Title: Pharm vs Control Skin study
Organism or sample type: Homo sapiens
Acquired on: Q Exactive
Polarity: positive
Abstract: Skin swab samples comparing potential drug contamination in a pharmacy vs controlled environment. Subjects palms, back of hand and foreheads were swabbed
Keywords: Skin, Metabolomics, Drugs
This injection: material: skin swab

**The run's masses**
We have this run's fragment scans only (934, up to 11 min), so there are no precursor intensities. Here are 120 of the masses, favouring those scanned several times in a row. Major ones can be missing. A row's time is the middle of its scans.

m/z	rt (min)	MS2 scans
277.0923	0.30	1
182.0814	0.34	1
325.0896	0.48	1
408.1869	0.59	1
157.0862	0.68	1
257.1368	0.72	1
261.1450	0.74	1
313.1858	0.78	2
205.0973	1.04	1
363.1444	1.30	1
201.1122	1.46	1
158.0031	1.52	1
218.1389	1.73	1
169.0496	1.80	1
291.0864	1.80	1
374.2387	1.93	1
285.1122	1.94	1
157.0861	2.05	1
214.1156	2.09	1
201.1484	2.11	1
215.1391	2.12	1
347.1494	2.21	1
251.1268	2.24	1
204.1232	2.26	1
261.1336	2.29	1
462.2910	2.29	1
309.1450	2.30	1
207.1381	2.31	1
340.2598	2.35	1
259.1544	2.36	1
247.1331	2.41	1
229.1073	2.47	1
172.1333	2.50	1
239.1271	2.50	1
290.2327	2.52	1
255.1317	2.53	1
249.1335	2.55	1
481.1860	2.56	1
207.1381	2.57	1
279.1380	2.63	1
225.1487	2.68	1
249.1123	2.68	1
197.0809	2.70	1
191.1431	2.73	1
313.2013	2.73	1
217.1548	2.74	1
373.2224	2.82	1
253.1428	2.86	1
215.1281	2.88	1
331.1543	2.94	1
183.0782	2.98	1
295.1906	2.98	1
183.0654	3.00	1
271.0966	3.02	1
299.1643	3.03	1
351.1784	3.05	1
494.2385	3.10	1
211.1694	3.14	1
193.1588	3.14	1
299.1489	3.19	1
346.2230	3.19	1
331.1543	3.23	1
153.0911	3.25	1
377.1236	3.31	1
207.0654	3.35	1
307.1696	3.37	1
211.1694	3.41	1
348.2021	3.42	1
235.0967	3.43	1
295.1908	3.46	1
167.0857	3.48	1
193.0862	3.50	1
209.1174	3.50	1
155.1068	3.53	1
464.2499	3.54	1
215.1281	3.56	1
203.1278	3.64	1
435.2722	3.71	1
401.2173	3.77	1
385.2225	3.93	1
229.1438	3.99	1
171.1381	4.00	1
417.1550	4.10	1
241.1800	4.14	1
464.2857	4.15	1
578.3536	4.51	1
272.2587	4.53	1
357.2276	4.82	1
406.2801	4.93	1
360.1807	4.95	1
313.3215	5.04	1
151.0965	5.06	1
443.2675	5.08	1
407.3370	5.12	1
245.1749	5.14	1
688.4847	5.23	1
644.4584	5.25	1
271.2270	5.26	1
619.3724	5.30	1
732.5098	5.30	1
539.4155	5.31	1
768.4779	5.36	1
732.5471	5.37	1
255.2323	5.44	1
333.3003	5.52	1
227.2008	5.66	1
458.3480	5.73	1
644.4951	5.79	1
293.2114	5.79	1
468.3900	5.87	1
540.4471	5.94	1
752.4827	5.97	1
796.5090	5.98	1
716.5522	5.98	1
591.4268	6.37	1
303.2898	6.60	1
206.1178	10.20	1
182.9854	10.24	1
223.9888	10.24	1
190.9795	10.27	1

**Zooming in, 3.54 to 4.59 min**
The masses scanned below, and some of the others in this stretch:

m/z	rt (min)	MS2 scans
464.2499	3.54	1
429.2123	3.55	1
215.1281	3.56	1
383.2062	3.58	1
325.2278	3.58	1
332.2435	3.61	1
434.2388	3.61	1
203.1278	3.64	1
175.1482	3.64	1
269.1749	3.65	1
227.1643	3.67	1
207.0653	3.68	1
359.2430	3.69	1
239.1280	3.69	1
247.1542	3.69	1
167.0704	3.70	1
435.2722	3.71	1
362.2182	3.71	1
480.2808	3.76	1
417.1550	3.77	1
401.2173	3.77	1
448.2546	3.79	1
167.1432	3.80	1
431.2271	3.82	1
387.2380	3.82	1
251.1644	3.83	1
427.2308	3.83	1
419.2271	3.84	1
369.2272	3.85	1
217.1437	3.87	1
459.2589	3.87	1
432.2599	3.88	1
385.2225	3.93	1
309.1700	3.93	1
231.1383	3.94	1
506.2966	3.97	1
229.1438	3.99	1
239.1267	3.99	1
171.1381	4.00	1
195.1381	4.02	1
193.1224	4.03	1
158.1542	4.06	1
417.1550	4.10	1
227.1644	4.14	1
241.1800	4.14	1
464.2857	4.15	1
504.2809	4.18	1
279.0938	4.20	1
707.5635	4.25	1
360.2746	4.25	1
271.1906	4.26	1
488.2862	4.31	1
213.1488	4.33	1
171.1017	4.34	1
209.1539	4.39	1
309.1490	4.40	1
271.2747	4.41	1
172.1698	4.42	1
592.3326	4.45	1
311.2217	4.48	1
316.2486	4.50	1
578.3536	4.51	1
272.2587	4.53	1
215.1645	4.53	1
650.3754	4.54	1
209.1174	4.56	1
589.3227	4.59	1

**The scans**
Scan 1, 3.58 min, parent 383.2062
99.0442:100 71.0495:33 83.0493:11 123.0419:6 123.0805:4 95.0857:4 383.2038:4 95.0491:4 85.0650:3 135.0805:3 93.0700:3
Best ion formula, uncertain: C20H31O7+. Another ion of the same compound would help confirm this. Confidence 0.69.
Peak formulas, by exact mass:
383.2038 = C20H31O7+ (precursor)
123.0805 = C8H11O+
99.0442 = C5H7O2+
83.0493 = C5H7O+
71.0495 = C4H7O+

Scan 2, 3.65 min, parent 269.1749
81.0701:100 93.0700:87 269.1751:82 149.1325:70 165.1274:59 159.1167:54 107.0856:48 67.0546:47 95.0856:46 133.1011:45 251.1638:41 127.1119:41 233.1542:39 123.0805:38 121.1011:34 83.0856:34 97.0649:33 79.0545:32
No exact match. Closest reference: FA 18:2;O3 ([M+H-H2O]+ 311.2217), shifted by -42.0470 (-C3H6). That gives C15H25O4+. The formula is firmer than the structure.
Peak formulas, by exact mass:
269.1751 = C15H25O4+ (precursor)
251.1638 = C15H23O3+
233.1542 = C15H21O2+
165.1274 = C11H17O+
159.1167 = C12H15+
149.1325 = C11H17+
133.1011 = C10H13+
123.0805 = C8H11O+
121.1011 = C9H13+
107.0856 = C8H11+
97.0649 = C6H9O+
95.0856 = C7H11+
93.0700 = C7H9+
83.0856 = C6H11+
81.0701 = C6H9+
79.0545 = C6H7+
67.0546 = C5H7+

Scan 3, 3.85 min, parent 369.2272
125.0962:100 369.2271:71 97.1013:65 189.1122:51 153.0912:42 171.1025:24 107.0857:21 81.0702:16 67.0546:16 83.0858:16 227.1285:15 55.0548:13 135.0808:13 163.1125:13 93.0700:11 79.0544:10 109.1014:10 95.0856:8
Level 3: related to the [M+H-H2O]+ ion of 2-[5-[2-[2-[5-(2-oxopropyl)oxolan-2-yl]propanoyloxy]butyl]oxolan-2-yl]propanoic acid, CCC(CC1CCC(C(C)C(=O)O)O1)OC(=O)C(C)C1CCC(CC(C)=O)O1, with -C (-12.0000 Da). That gives C20H33O6+. The link is tentative.
Peak formulas, by exact mass:
369.2271 = C20H33O6+ (precursor)
189.1122 = C9H17O4+
171.1025 = C9H15O3+
163.1125 = C11H15O+
153.0912 = C9H13O2+
135.0808 = C9H11O+
125.0962 = C8H13O+
109.1014 = C8H13+
107.0857 = C8H11+
97.1013 = C7H13+
95.0856 = C7H11+
93.0700 = C7H9+
83.0858 = C6H11+
81.0702 = C6H9+
79.0544 = C6H7+
67.0546 = C5H7+
55.0548 = C4H7+

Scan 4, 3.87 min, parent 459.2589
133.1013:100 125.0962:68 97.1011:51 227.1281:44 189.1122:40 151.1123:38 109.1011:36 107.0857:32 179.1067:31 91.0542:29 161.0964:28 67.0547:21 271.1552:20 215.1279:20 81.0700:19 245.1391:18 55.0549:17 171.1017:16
Best ion formula, uncertain: C23H39O9+. Confidence 0.83.
Peak formulas, by exact mass:
271.1552 = C14H23O5+
245.1391 = C12H21O5+
227.1281 = C12H19O4+
215.1279 = C11H19O4+
189.1122 = C9H17O4+
179.1067 = C11H15O2+
171.1017 = C9H15O3+
161.0964 = C11H13O+
151.1123 = C10H15O+
133.1013 = C10H13+
125.0962 = C8H13O+
109.1011 = C8H13+
107.0857 = C8H11+
97.1011 = C7H13+
91.0542 = C7H7+
81.0700 = C6H9+
67.0547 = C5H7+
55.0549 = C4H7+

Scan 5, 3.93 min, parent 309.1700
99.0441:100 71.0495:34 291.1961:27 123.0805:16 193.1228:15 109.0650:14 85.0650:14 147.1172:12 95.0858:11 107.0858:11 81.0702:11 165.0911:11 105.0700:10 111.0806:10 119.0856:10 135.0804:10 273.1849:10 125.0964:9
Composition C17H25O5+; not identified further. Confidence 0.96.
Peak formulas, by exact mass:
193.1228 = C12H17O2+
165.0911 = C10H13O2+
147.1172 = C11H15+
135.0804 = C9H11O+
125.0964 = C8H13O+
123.0805 = C8H11O+
119.0856 = C9H11+
111.0806 = C7H11O+
109.0650 = C7H9O+
107.0858 = C8H11+
105.0700 = C8H9+
99.0441 = C5H7O2+
95.0858 = C7H11+
85.0650 = C5H9O+
81.0702 = C6H9+
71.0495 = C4H7O+

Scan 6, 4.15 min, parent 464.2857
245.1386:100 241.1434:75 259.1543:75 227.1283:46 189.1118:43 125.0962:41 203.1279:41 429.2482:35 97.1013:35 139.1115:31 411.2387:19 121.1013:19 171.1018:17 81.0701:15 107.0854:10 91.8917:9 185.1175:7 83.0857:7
Best ion formula, uncertain: C22H42NO9+.
Peak formulas, by exact mass:
429.2482 = C22H37O8+
411.2387 = C22H35O7+
259.1543 = C13H23O5+
245.1386 = C12H21O5+
241.1434 = C13H21O4+
227.1283 = C12H19O4+
203.1279 = C10H19O4+
189.1118 = C9H17O4+
185.1175 = C10H17O3+
171.1018 = C9H15O3+
139.1115 = C9H15O+
125.0962 = C8H13O+
121.1013 = C9H13+
107.0854 = C8H11+
97.1013 = C7H13+
83.0857 = C6H11+
81.0701 = C6H9+

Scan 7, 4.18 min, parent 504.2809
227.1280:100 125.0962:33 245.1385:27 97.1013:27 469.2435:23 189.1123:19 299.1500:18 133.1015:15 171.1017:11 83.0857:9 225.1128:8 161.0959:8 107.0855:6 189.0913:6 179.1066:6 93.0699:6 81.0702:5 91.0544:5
Losses from the precursor: H2O + NH3 to 469.2435. Candidate ion formulas, none certain: C24H42NO10+, score 0.86. Top candidate: [M+NH4]+ of C24H38O10. If C24H42NO10+: fragment formulas: 469.2435 C24H37O9+, 299.1500 C15H23O6+, 245.1385 C12H21O5+, 227.1280 C12H19O4+, 225.1128 C12H17O4+, 189.1123 C9H17O4+, 189.0913 C12H13O2+, 179.1066 C11H15O2+, 171.1017 C9H15O3+, 161.0959 C11H13O+, 133.1015 C10H13+, 125.0962 C8H13O+, 107.0855 C8H11+, 97.1013 C7H13+, 93.0699 C7H9+, 91.0544 C7H7+, 83.0857 C6H11+, 81.0702 C6H9+.

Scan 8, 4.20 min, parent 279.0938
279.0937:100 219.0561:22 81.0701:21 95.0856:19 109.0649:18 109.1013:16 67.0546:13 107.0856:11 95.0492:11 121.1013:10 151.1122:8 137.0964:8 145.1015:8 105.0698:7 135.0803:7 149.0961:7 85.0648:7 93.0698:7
Composition C18H16OP+; not identified further. A better scan would help confirm this.

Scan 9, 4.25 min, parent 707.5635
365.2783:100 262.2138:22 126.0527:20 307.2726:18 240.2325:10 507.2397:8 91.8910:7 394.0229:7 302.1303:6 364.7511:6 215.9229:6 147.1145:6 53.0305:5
Composition C38H76N4NaO6+; not identified further. Confidence 0.98. Class: Carboxylic acids and derivatives.
Peak formulas, by exact mass:
365.2783 = C19H38N2NaO3+
307.2726 = C17H36N2NaO+
240.2325 = C15H30NO+
126.0527 = C4H9NNaO2+

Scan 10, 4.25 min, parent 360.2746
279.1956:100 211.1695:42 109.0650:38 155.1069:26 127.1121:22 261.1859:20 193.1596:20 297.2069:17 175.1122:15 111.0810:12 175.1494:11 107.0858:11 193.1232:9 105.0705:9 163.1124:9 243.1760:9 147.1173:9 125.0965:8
Best ion formula, uncertain: C19H38NO5+. The call may need more than this one scan. Confidence 0.66.
Peak formulas, by exact mass:
297.2069 = C17H29O4+
279.1956 = C17H27O3+
261.1859 = C17H25O2+
211.1695 = C13H23O2+
193.1596 = C13H21O+
193.1232 = C12H17O2+
175.1122 = C12H15O+
163.1124 = C11H15O+
155.1069 = C9H15O2+
147.1173 = C11H15+
127.1121 = C8H15O+
125.0965 = C8H13O+
111.0810 = C7H11O+
109.0650 = C7H9O+
107.0858 = C8H11+
105.0705 = C8H9+

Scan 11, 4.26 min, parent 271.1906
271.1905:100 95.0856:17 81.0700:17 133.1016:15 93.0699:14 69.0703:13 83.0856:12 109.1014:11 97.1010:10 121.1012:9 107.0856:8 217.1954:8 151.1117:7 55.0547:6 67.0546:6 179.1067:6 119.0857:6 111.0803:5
Ion C15H27O4+, likely [M+H]+ of C15H26O4; structure open. Confidence 0.85.
Peak formulas, by exact mass:
271.1905 = C15H27O4+ (precursor)
151.1117 = C10H15O+
133.1016 = C10H13+
121.1012 = C9H13+
119.0857 = C9H11+
111.0803 = C7H11O+
109.1014 = C8H13+
107.0856 = C8H11+
97.1010 = C7H13+
95.0856 = C7H11+
93.0699 = C7H9+
83.0856 = C6H11+
81.0700 = C6H9+
69.0703 = C5H9+
67.0546 = C5H7+
55.0547 = C4H7+
Possible structures for C15H26O4 [M+H]+ (probability):
Ethylene brassylate, O=C1CCCCCCCCCCCC(=O)OCCO1 (40%)
methyl 12-acetyloxydodec-10-enoate, COC(=O)CCCCCCCCC=CCOC(C)=O (8%)
1,6-dioxacycloheptadecane-7,17-dione, O=C1CCCCCCCCCC(=O)OCCCCO1 (8%)
not listed (44%)

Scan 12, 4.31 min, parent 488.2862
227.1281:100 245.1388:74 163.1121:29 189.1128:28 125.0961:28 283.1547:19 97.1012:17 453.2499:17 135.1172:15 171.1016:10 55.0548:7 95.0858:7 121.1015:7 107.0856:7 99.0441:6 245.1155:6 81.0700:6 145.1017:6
Best ion formula, uncertain: C24H42NO9+. Another ion of the same compound would help confirm this. Confidence 0.65.
Peak formulas, by exact mass:
453.2499 = C24H37O8+
283.1547 = C15H23O5+
245.1388 = C12H21O5+
227.1281 = C12H19O4+
189.1128 = C9H17O4+
171.1016 = C9H15O3+
163.1121 = C11H15O+
145.1017 = C11H13+
135.1172 = C10H15+
125.0961 = C8H13O+
121.1015 = C9H13+
107.0856 = C8H11+
99.0441 = C5H7O2+
97.1012 = C7H13+
95.0858 = C7H11+
81.0700 = C6H9+
55.0548 = C4H7+

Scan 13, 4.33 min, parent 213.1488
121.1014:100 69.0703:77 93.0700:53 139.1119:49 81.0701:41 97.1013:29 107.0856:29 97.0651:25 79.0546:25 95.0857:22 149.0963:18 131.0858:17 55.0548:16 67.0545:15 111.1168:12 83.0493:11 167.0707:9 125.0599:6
Composition C12H21O3+; not identified further. Confidence 1.00.
Peak formulas, by exact mass:
149.0963 = C10H13O+
139.1119 = C9H15O+
131.0858 = C10H11+
125.0599 = C7H9O2+
121.1014 = C9H13+
111.1168 = C8H15+
107.0856 = C8H11+
97.1013 = C7H13+
97.0651 = C6H9O+
95.0857 = C7H11+
93.0700 = C7H9+
83.0493 = C5H7O+
81.0701 = C6H9+
79.0546 = C6H7+
69.0703 = C5H9+
67.0545 = C5H7+
55.0548 = C4H7+

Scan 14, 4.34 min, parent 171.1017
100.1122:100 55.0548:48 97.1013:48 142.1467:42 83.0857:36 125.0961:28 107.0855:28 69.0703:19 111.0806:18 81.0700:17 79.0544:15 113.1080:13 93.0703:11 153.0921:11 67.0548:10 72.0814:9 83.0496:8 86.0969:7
Ion C9H15O3+, likely [M+H]+ of C9H14O3; structure open. Confidence 0.78.
Peak formulas, by exact mass:
153.0921 = C9H13O2+
125.0961 = C8H13O+
111.0806 = C7H11O+
107.0855 = C8H11+
97.1013 = C7H13+
93.0703 = C7H9+
83.0857 = C6H11+
83.0496 = C5H7O+
81.0700 = C6H9+
79.0544 = C6H7+
69.0703 = C5H9+
67.0548 = C5H7+
55.0548 = C4H7+

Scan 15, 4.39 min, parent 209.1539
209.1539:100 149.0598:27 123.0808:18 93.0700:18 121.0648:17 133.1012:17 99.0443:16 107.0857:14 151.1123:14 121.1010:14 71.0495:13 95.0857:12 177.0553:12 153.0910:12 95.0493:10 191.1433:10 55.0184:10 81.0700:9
Composition C13H21O2+; not identified further. Confidence 1.00.
Peak formulas, by exact mass:
209.1539 = C13H21O2+ (precursor)
191.1433 = C13H19O+
153.0910 = C9H13O2+
151.1123 = C10H15O+
133.1012 = C10H13+
123.0808 = C8H11O+
121.1010 = C9H13+
121.0648 = C8H9O+
107.0857 = C8H11+
99.0443 = C5H7O2+
95.0857 = C7H11+
95.0493 = C6H7O+
93.0700 = C7H9+
81.0700 = C6H9+
71.0495 = C4H7O+
55.0184 = C3H3O+

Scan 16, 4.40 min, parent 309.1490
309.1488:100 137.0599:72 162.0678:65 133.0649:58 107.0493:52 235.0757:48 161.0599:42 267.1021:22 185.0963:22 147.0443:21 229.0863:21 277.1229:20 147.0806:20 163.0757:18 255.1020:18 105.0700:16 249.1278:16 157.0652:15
Composition C20H21O3+; not identified further. Confidence 0.98.
Peak formulas, by exact mass:
309.1488 = C20H21O3+ (precursor)
277.1229 = C19H17O2+
267.1021 = C17H15O3+
255.1020 = C16H15O3+
249.1278 = C18H17O+
235.0757 = C16H11O2+
229.0863 = C14H13O3+
185.0963 = C13H13O+
163.0757 = C10H11O2+
162.0678 = C10H10O2+•
161.0599 = C10H9O2+
157.0652 = C11H9O+
147.0806 = C10H11O+
147.0443 = C9H7O2+
137.0599 = C8H9O2+
133.0649 = C9H9O+
107.0493 = C7H7O+
105.0700 = C8H9+

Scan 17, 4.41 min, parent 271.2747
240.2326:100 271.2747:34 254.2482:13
[M+H]+ of C16H34N2O; a weak lead is N-[3-(methylamino)propyl]dodecanamide, CCCCCCCCCCCC(=O)NCCCNC or something close to it. Confidence 0.67.
Peak formulas, by exact mass:
271.2747 = C16H35N2O+ (precursor)
254.2482 = C16H32NO+
240.2326 = C15H30NO+

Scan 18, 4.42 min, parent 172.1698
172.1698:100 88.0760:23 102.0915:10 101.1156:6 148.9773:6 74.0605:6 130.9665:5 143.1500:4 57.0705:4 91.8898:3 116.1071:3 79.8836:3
Ion C10H22NO+, likely [M+H]+ of C10H21NO; structure open. Confidence 0.95. Class: Fatty Acyls.
Peak formulas, by exact mass:
172.1698 = C10H22NO+ (precursor)
116.1071 = C6H14NO+
102.0915 = C5H12NO+
88.0760 = C4H10NO+
74.0605 = C3H8NO+
57.0705 = C4H9+
Possible structures for C10H21NO [M+H]+ (probability):
Decanamide, CCCCCCCCCC(N)=O (43%)
N-pentylpentanamide, CCCCCNC(=O)CCCC (3%)
not listed (54%)

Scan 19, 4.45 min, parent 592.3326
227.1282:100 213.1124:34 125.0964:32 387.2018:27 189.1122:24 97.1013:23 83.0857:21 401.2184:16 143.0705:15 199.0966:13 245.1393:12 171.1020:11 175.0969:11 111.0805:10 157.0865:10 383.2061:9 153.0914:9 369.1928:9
Best ion formula, uncertain: C28H50NO12+.
Peak formulas, by exact mass:
401.2184 = C20H33O8+
387.2018 = C19H31O8+
383.2061 = C20H31O7+
245.1393 = C12H21O5+
227.1282 = C12H19O4+
213.1124 = C11H17O4+
199.0966 = C10H15O4+
189.1122 = C9H17O4+
175.0969 = C8H15O4+
171.1020 = C9H15O3+
157.0865 = C8H13O3+
153.0914 = C9H13O2+
143.0705 = C7H11O3+
125.0964 = C8H13O+
111.0805 = C7H11O+
97.1013 = C7H13+
83.0857 = C6H11+

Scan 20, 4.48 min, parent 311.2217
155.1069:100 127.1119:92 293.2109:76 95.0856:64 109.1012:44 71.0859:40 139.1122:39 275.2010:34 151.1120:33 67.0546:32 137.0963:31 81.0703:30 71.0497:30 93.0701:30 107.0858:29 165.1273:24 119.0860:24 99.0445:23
Composition C18H31O4+; not identified further. Confidence 1.00.
Peak formulas, by exact mass:
293.2109 = C18H29O3+
275.2010 = C18H27O2+
165.1273 = C11H17O+
155.1069 = C9H15O2+
151.1120 = C10H15O+
139.1122 = C9H15O+
137.0963 = C9H13O+
127.1119 = C8H15O+
119.0860 = C9H11+
109.1012 = C8H13+
107.0858 = C8H11+
99.0445 = C5H7O2+
95.0856 = C7H11+
93.0701 = C7H9+
81.0703 = C6H9+
71.0859 = C5H11+
71.0497 = C4H7O+
67.0546 = C5H7+

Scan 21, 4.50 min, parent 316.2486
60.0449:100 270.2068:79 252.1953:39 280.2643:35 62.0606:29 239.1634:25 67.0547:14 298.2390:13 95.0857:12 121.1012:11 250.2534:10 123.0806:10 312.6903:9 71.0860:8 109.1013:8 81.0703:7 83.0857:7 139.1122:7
Composition C17H34NO4+; not identified further. Confidence 1.00.
Peak formulas, by exact mass:
298.2390 = C17H32NO3+
270.2068 = C15H28NO3+
252.1953 = C15H26NO2+
139.1122 = C9H15O+
123.0806 = C8H11O+
121.1012 = C9H13+
109.1013 = C8H13+
95.0857 = C7H11+
83.0857 = C6H11+
81.0703 = C6H9+
71.0860 = C5H11+
67.0547 = C5H7+
62.0606 = C2H8NO+
60.0449 = C2H6NO+

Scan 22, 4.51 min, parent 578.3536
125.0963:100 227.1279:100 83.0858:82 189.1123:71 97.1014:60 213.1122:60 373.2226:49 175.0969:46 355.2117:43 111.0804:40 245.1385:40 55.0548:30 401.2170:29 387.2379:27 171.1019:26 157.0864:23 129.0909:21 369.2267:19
Best ion formula, uncertain: C28H52NO11+.
Peak formulas, by exact mass:
401.2170 = C20H33O8+
387.2379 = C20H35O7+
373.2226 = C19H33O7+
369.2267 = C20H33O6+
355.2117 = C19H31O6+
245.1385 = C12H21O5+
227.1279 = C12H19O4+
213.1122 = C11H17O4+
189.1123 = C9H17O4+
175.0969 = C8H15O4+
171.1019 = C9H15O3+
157.0864 = C8H13O3+
129.0909 = C7H13O2+
125.0963 = C8H13O+
111.0804 = C7H11O+
97.1014 = C7H13+
83.0858 = C6H11+
55.0548 = C4H7+

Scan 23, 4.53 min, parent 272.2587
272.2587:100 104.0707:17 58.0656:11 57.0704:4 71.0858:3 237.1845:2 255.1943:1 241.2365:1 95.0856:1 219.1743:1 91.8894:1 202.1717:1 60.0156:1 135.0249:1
[M+H]+ of C16H33NO2; probably 2-(Dodecyldimethylammonio)acetate, CCCCCCCCCCCC[N+](C)(C)CC(=O)[O-] or a near isomer. Confidence 0.81. Class: Carboxylic acids and derivatives.
Peak formulas, by exact mass:
272.2587 = C16H34NO2+ (precursor)
104.0707 = C4H10NO2+
95.0856 = C7H11+
71.0858 = C5H11+
58.0656 = C3H8N+
57.0704 = C4H9+

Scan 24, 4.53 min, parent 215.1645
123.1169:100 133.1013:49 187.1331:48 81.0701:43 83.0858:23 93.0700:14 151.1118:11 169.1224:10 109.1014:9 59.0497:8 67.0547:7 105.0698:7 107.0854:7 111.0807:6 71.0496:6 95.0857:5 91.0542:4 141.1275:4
Composition C12H23O3+; not identified further. Confidence 1.00. Class: Fatty Acyls.
Peak formulas, by exact mass:
187.1331 = C10H19O3+
169.1224 = C10H17O2+
151.1118 = C10H15O+
141.1275 = C9H17O+
133.1013 = C10H13+
123.1169 = C9H15+
111.0807 = C7H11O+
109.1014 = C8H13+
107.0854 = C8H11+
105.0698 = C8H9+
95.0857 = C7H11+
93.0700 = C7H9+
91.0542 = C7H7+
83.0858 = C6H11+
81.0701 = C6H9+
71.0496 = C4H7O+
67.0547 = C5H7+
59.0497 = C3H7O+

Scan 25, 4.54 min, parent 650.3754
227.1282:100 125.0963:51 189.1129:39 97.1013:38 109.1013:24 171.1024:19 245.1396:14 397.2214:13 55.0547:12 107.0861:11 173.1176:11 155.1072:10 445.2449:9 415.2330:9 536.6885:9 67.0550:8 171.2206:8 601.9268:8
Best ion formula, uncertain: C31H56NO13+.
Peak formulas, by exact mass:
445.2449 = C22H37O9+
415.2330 = C21H35O8+
397.2214 = C21H33O7+
245.1396 = C12H21O5+
227.1282 = C12H19O4+
189.1129 = C9H17O4+
173.1176 = C9H17O3+
171.1024 = C9H15O3+
155.1072 = C9H15O2+
125.0963 = C8H13O+
109.1013 = C8H13+
107.0861 = C8H11+
97.1013 = C7H13+
67.0550 = C5H7+
55.0547 = C4H7+

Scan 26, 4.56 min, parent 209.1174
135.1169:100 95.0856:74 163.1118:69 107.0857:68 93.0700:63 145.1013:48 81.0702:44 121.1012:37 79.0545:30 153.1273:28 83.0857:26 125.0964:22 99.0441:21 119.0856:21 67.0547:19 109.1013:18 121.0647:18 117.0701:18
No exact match. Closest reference: Dihydroactinidiolide, CC1(C)CCCC2(C)OC(=O)C=C12 ([M+H]+ 181.1223), shifted by +27.9949 (+CO). Formula C12H16O3, [M+H]+. Treat the relationship as a lead only.
Peak formulas, by exact mass:
163.1118 = C11H15O+
153.1273 = C10H17O+
145.1013 = C11H13+
135.1169 = C10H15+
121.1012 = C9H13+
121.0647 = C8H9O+
119.0856 = C9H11+
117.0701 = C9H9+
109.1013 = C8H13+
107.0857 = C8H11+
95.0856 = C7H11+
93.0700 = C7H9+
81.0702 = C6H9+
79.0545 = C6H7+
67.0547 = C5H7+

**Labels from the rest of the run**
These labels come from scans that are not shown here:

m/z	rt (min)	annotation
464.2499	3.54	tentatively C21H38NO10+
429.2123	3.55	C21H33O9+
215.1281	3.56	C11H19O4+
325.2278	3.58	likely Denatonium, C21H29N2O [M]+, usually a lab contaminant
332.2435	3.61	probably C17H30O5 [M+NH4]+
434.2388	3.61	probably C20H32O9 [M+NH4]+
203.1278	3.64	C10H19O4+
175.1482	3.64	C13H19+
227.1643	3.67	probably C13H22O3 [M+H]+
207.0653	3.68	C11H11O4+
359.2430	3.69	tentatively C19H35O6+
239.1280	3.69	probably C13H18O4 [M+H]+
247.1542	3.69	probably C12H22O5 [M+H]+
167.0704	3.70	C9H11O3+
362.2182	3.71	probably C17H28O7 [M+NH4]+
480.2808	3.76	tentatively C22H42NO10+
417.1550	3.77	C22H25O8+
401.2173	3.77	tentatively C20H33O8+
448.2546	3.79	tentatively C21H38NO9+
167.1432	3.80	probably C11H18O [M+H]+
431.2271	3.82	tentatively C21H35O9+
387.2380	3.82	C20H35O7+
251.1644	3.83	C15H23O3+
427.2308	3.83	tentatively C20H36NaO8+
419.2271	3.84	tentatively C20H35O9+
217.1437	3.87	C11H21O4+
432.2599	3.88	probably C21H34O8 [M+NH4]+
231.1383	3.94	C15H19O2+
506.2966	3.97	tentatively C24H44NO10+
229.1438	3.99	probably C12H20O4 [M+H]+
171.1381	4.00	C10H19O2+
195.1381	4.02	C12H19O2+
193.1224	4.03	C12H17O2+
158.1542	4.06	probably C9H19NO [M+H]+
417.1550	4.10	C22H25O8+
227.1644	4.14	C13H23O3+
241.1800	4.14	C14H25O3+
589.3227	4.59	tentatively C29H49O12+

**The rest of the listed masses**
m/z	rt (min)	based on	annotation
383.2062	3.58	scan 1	tentatively C20H31O7+
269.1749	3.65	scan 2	C15H25O4+
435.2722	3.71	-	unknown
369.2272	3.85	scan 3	C20H33O6+
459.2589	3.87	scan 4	tentatively C23H39O9+
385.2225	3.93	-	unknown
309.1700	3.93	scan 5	C17H25O5+
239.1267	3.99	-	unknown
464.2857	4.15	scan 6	tentatively C22H42NO9+
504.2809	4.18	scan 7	unknown
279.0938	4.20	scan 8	probably C18H16OP+
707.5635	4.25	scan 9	C38H76N4NaO6+
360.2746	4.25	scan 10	tentatively C19H38NO5+
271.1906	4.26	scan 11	probably C15H26O4 [M+H]+
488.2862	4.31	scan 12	tentatively C24H42NO9+
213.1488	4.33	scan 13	C12H21O3+
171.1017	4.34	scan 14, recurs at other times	probably C9H14O3 [M+H]+ (perhaps background, or a peak's tail)
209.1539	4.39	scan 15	C13H21O2+
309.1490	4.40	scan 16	C20H21O3+
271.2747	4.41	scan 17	tentatively N-[3-(methylamino)propyl]dodecanamide or an isomer, C16H34N2O [M+H]+, usually a lab contaminant
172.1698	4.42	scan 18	probably C10H21NO [M+H]+
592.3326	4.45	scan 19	tentatively C28H50NO12+
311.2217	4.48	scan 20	C18H31O4+
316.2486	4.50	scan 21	C17H34NO4+
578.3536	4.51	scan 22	tentatively C28H52NO11+
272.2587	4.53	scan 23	likely 2-(Dodecyldimethylammonio)acetate or an isomer, C16H33NO2 [M+H]+, usually a lab contaminant
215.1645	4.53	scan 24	C12H23O3+
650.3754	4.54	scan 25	tentatively C31H56NO13+
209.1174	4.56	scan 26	probably C12H16O3 [M+H]+